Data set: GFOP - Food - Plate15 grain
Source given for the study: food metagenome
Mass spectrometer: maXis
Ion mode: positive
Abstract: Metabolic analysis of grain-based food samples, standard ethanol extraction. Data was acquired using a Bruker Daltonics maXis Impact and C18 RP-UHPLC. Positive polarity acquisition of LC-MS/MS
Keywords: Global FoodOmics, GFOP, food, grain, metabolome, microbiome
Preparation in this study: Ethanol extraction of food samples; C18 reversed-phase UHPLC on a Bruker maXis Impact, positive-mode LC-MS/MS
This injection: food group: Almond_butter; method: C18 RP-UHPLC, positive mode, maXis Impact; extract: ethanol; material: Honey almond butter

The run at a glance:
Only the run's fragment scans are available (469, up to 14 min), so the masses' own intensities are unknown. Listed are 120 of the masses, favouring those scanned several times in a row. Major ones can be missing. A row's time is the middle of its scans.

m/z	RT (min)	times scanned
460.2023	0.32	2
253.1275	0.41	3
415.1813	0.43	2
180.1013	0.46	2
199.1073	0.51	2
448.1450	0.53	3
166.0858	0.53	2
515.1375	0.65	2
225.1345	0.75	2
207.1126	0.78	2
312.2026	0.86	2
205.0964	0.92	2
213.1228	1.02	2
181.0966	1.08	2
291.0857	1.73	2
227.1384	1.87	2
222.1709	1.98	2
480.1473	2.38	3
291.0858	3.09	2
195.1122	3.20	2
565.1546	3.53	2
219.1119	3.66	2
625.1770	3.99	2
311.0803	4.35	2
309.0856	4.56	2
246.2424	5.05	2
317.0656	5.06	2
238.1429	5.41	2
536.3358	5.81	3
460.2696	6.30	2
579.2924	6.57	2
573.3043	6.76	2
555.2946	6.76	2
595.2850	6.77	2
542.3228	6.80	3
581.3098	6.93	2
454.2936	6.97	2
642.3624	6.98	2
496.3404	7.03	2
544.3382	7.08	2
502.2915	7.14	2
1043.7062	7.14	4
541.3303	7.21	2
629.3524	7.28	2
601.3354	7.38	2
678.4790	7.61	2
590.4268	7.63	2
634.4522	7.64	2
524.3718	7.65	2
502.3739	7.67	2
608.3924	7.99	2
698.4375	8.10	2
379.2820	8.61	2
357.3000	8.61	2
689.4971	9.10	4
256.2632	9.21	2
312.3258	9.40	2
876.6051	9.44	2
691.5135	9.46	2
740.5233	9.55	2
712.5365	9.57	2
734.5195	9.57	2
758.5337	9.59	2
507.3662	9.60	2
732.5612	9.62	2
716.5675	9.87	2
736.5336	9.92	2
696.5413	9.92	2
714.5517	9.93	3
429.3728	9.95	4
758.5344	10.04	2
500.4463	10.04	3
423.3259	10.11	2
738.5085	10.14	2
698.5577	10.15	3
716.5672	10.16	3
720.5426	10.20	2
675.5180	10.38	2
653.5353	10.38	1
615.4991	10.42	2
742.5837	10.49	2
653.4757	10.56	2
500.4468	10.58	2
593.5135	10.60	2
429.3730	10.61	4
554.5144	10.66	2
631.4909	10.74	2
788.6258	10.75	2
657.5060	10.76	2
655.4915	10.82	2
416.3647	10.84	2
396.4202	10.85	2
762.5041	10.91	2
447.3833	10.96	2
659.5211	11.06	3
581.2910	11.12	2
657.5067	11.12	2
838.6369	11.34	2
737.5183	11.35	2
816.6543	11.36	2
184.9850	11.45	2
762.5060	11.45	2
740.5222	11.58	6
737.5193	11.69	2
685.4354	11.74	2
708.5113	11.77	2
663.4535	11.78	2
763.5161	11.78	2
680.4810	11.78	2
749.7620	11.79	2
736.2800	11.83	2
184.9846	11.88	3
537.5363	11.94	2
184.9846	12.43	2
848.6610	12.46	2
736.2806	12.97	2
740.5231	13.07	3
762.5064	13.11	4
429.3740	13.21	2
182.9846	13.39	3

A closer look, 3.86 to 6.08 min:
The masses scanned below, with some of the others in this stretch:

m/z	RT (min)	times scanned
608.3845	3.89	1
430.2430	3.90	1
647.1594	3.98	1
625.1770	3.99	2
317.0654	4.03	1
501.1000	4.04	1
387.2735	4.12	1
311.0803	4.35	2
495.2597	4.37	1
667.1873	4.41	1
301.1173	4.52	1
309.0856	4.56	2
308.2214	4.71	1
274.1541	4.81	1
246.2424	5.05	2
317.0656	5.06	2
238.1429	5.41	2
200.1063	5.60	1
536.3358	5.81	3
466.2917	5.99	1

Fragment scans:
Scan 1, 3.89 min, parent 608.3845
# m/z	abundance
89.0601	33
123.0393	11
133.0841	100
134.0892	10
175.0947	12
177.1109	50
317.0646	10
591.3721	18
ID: HO-PEG13-OH, OCCOCCOCCOCCOCCOCCOCCOCCOCCOCCOCCOCCOCCO; C26H54O14, [M+NH4]+. No standard was run.
Structure candidates for C26H54O14 [M+NH4]+, most likely first: HO-PEG13-OH, OCCOCCOCCOCCOCCOCCOCCOCCOCCOCCOCCOCCOCCO (0.92); something else (0.08)
Peak assignments: 89.0601: C4H9O2+ (piece *CCOCCO); 133.0841: C6H13O3+ (piece *CCOCCOCCO); 175.0947: C8H15O4+; 177.1109: C8H17O4+ (piece *CCOCCOCCOCCO)

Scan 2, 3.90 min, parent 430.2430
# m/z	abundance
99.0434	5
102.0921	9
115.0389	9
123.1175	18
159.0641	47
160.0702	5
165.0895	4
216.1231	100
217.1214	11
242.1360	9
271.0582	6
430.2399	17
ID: [M+H]+ of C21H35NO8, probably COC(=O)CCC(=O)OCCN1C(C)(C)CC(OC(=O)CCC(=O)OC)CC1(C)C.
Structure candidates for C21H35NO8 [M+H]+, most likely first: COC(=O)CCC(=O)OCCN1C(C)(C)CC(OC(=O)CCC(=O)OC)CC1(C)C (0.78); something else (0.22)
Peak assignments: 99.0434: C5H7O2+; 102.0921: C5H12NO+; 115.0389: C5H7O3+ (piece *C(=O)CCC(=O)OC); 123.1175: C9H15+; 159.0641: C7H11O4+ (piece *CCOC(=O)CCC(=O)OC); 165.0895: C10H13O2+; 216.1231: C10H18NO4+; 217.1214: C14H17O2+; 242.1360: C12H20NO4+; 430.2399: C21H36NO8+ precursor

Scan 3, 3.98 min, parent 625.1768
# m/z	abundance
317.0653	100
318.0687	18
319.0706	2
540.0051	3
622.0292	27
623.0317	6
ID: Putatively isorhamnetin-3-O-rutinoside (C28H32O16, [M+H]+): c1cc(-c2oc3cc(O)cc(O)c3c(=O)c2OC2OC(COC3OC(C)C(O)C(O)C3O)C(O)C(O)C2O)cc(OC)c1O The isomer Isorhamnetin 3-O-neohesperidoside (COc1cc(-c2oc3cc(O)cc(O)c3c(=O)c2OC2OC(CO)C(O)C(O)C2OC2OC(C)C(O)C(O)C2O)ccc1O) fits about as well.
Peak assignments: 317.0653: C16H13O7+

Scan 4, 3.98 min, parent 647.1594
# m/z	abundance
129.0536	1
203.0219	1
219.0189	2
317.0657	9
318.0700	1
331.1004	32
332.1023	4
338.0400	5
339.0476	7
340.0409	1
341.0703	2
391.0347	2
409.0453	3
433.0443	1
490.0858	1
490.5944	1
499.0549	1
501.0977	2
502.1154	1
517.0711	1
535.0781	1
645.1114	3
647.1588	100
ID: Comes out with scan 3, and the two masses fit one molecule, C28H32O16, as [M+H]+ there and [M+Na]+ here. So this ion is probably C28H32NaO16+.
Structure candidates for C28H32O16 [M+Na]+, most likely first: Isorhamnetin 3-O-neohesperidoside, COc1cc(-c2oc3cc(O)cc(O)c3c(=O)c2OC2OC(CO)C(O)C(O)C2OC2OC(C)C(O)C(O)C2O)ccc1O (0.06); 7-O-Methylrutin, COc1cc(O)c2c(=O)c(OC3OC(COC4OC(C)C(O)C(O)C4O)C(O)C(O)C3O)c(-c3ccc(O)c(O)c3)oc2c1 (0.04); something else (0.90)
Peak assignments: 317.0657: C16H13O7+; 501.0977: C22H22NaO12+; 647.1588: C28H32NaO16+ precursor

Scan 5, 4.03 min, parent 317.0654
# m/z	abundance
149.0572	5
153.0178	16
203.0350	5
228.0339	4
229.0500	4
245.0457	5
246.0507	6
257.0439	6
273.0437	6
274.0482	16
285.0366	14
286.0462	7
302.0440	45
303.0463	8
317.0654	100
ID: Ion formula C16H13O7+; adduct and structure open.
Peak assignments: 153.0178: C7H5O4+; 229.0500: C13H9O4+ (loss of C3H4O3); 245.0457: C13H9O5+ (loss of C3H4O2); 257.0439: C14H9O5+ (loss of C2H4O2); 285.0366: C15H9O6+ (loss of CH4O); 317.0654: C16H13O7+ precursor

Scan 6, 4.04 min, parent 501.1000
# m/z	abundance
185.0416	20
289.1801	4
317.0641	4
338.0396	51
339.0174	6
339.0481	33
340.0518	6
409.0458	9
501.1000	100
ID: C22H22NaO12+; most likely C22H22O12 as [M+Na]+. No structure assigned.
Structure candidates for C22H22O12 [M+Na]+, most likely first: Rhamnetin 3-galactoside, COc1cc(O)c2c(=O)c(OC3OC(CO)C(O)C(O)C3O)c(-c3ccc(O)c(O)c3)oc2c1 (0.22); Isorhamnetin-3-O-glucoside, COc1cc(-c2oc3cc(O)cc(O)c3c(=O)c2OC2OC(CO)C(O)C(O)C2O)ccc1O (0.20); something else (0.58)
Peak assignments: 185.0416: C6H10NaO5+; 501.1000: C22H22NaO12+ precursor

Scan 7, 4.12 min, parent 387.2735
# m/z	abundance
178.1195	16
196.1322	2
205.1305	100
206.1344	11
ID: Ion formula C20H36N4NaO2+; adduct and structure open.
Peak assignments: 178.1195: C9H17NNaO+; 205.1305: C10H18N2NaO+

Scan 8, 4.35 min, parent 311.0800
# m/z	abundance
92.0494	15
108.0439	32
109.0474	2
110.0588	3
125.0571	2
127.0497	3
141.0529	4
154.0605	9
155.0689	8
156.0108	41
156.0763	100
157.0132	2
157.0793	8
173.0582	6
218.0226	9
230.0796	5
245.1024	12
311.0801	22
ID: [M+H]+ of C12H14N4O4S, probably Sulfadimethoxine, COc1cc(NS(=O)(=O)c2ccc(N)cc2)nc(OC)n1. Likely class: Benzene and substituted derivatives.
Structure candidates for C12H14N4O4S [M+H]+, most likely first: Sulfadimethoxine, COc1cc(NS(=O)(=O)c2ccc(N)cc2)nc(OC)n1 (0.79); sulphamoprine, COc1cc(OC)nc(NS(=O)(=O)c2ccc(N)cc2)n1 (0.09); Sulfadoxine, COc1ncnc(NS(=O)(=O)c2ccc(N)cc2)c1OC (0.05); something else (0.07)
Peak assignments: 92.0494: C6H6N+ (piece *c1ccc(N)cc1); 108.0439: C6H6NO+; 154.0605: C6H8N3O2+ (piece *Nc1cc(OC)nc(OC)n1); 155.0689: C8H11O3+; 156.0108: C6H6NO2S+ (piece *S(=O)(=O)c1ccc(N)cc1); 156.0763: C6H10N3O2+ (piece *Nc1cc(OC)nc(OC)n1); 218.0226: C6H8N3O4S+ (piece *S(=O)(=O)Nc1cc(OC)nc(OC)n1); 245.1024: C12H13N4O2+ (loss of H2O2S); 311.0801: C12H15N4O4S+ precursor

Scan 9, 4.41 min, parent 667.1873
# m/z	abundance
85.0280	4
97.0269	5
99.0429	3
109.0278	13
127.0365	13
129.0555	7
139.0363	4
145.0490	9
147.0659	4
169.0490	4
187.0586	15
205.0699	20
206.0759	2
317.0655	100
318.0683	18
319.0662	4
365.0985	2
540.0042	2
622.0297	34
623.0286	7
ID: C30H35O17+; most likely C30H34O17 as [M+H]+. No structure assigned.
Peak assignments: 85.0280: C4H5O2+; 97.0269: C5H5O2+; 109.0278: C6H5O2+; 129.0555: C6H9O3+; 145.0490: C6H9O4+; 169.0490: C8H9O4+; 187.0586: C8H11O5+; 205.0699: C8H13O6+; 317.0655: C16H13O7+; 319.0662: C12H15O10+

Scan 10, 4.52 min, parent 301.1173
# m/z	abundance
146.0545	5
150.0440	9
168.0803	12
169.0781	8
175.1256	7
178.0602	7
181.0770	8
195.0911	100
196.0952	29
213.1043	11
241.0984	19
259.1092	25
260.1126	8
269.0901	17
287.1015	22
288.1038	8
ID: C16H17N2O4+; most likely C16H16N2O4 as [M+H]+. No structure assigned.
Structure candidates for C16H16N2O4 [M+H]+, most likely first: COC(=O)c1ccc(NC(Cc2ccccc2)C(=O)O)cn1 (in silico) (0.22); something else (0.78)
Peak assignments: 168.0803: C12H10N+; 195.0911: C13H11N2+; 241.0984: C14H13N2O2+ (loss of C2H4O2); 269.0901: C15H13N2O3+ (loss of CH4O); 287.1015: C15H15N2O4+ (loss of CH2)

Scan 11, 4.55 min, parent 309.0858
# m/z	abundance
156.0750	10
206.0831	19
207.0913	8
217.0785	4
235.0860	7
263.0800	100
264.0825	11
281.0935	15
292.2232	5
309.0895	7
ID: [M+H]+ of C17H12N2O4, probably Flazin, O=C(O)c1cc2c([nH]c3ccccc32)c(-c2ccc(CO)o2)n1.
Structure candidates for C17H12N2O4 [M+H]+, most likely first: Flazin, O=C(O)c1cc2c([nH]c3ccccc32)c(-c2ccc(CO)o2)n1 (0.80); something else (0.20)
Peak assignments: 207.0913: C14H11N2+; 235.0860: C15H11N2O+ (loss of C2H2O3); 263.0800: C16H11N2O2+ (loss of CH2O2); 281.0935: C16H13N2O3+ (loss of CO); 309.0895: C17H13N2O4+ precursor

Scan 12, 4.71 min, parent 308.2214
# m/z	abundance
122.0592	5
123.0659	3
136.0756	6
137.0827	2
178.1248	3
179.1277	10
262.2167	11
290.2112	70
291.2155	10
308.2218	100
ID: C18H30NO3+; most likely C18H29NO3 as [M+H]+. No structure assigned.
Peak assignments: 122.0592: C7H8NO+; 136.0756: C8H10NO+; 262.2167: C17H28NO+ (loss of CH2O2); 290.2112: C18H28NO2+ (loss of H2O); 308.2218: C18H30NO3+ precursor

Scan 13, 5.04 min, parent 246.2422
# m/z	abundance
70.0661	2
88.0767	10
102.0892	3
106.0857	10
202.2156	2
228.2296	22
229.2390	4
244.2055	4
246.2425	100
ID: Ion formula C14H32NO2+; adduct and structure open.
Peak assignments: 202.2156: C12H28NO+ (loss of C2H4O); 228.2296: C14H30NO+ (loss of H2O); 246.2425: C14H32NO2+ precursor

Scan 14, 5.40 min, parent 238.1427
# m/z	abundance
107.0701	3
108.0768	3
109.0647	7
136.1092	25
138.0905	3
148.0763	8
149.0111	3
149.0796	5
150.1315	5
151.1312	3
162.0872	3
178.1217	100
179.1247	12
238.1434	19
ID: C13H20NO3+; most likely C13H19NO3 as [M+H]+. No structure assigned. This scan alone may not settle the call.
Peak assignments: 109.0647: C7H9O+; 148.0763: C9H10NO+ (loss of C4H10O2); 178.1217: C11H16NO+ (loss of C2H4O2); 238.1434: C13H20NO3+ precursor

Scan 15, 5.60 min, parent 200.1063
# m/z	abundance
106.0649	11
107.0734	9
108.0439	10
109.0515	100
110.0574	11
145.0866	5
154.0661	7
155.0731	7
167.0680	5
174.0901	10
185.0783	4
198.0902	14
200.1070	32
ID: C13H14NO+; most likely C13H13NO as [M+H]+. No structure assigned.
Structure candidates for C13H13NO [M+H]+, most likely first: 4-(2-methylanilino)phenol, Cc1ccccc1Nc1ccc(O)cc1 (0.21); something else (0.79)
Peak assignments: 106.0649: C7H8N+ (loss of C6H6O); 108.0439: C6H6NO+ (loss of C7H8); 174.0901: C11H12NO+ (loss of C2H2); 200.1070: C13H14NO+ precursor

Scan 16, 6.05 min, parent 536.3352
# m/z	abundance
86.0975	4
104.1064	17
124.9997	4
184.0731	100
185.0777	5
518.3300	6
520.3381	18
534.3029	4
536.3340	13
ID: A weak lead: LPC 18:2;O, C26H50NO8P, [M+H]+.
Peak assignments: 104.1064: C5H14NO+; 184.0731: C5H15NO4P+; 536.3340: C26H51NO8P+ precursor

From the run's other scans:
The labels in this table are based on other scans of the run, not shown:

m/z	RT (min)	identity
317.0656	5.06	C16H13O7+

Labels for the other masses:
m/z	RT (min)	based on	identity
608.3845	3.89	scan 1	HO-PEG13-OH, C26H54O14 [M+NH4]+, usually a lab contaminant
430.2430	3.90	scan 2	likely COC(=O)CCC(=O)OCCN1C(C)(C)CC(OC(=O)CCC(=O)OC)CC1(C)C, C21H35NO8 [M+H]+, usually a lab contaminant
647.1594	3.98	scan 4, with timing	probably [M+Na]+ of the molecule that gives 625.1770 (putatively isorhamnetin-3-O-rutinoside or an isomer)
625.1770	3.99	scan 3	putatively isorhamnetin-3-O-rutinoside or an isomer, C28H32O16 [M+H]+
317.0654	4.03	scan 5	C16H13O7+
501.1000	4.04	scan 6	probably C22H22O12 [M+Na]+
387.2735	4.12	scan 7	C20H36N4NaO2+
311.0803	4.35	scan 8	likely Sulfadimethoxine, C12H14N4O4S [M+H]+, often an added standard
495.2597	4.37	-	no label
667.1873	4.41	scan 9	probably C30H34O17 [M+H]+
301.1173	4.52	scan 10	probably C16H16N2O4 [M+H]+
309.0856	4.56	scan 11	likely Flazin, C17H12N2O4 [M+H]+
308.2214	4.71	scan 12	probably C18H29NO3 [M+H]+
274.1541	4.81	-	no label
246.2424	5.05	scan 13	C14H32NO2+
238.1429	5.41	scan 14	probably C13H19NO3 [M+H]+
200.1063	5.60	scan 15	probably C13H13NO [M+H]+
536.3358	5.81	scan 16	tentatively LPC 18:2;O, C26H50NO8P [M+H]+
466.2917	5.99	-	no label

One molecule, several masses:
- At 3.99 min, 2 masses probably come from one molecule, putatively isorhamnetin-3-O-rutinoside or an isomer (C28H32O16): 625.1770 [M+H]+ and 647.1594 [M+Na]+.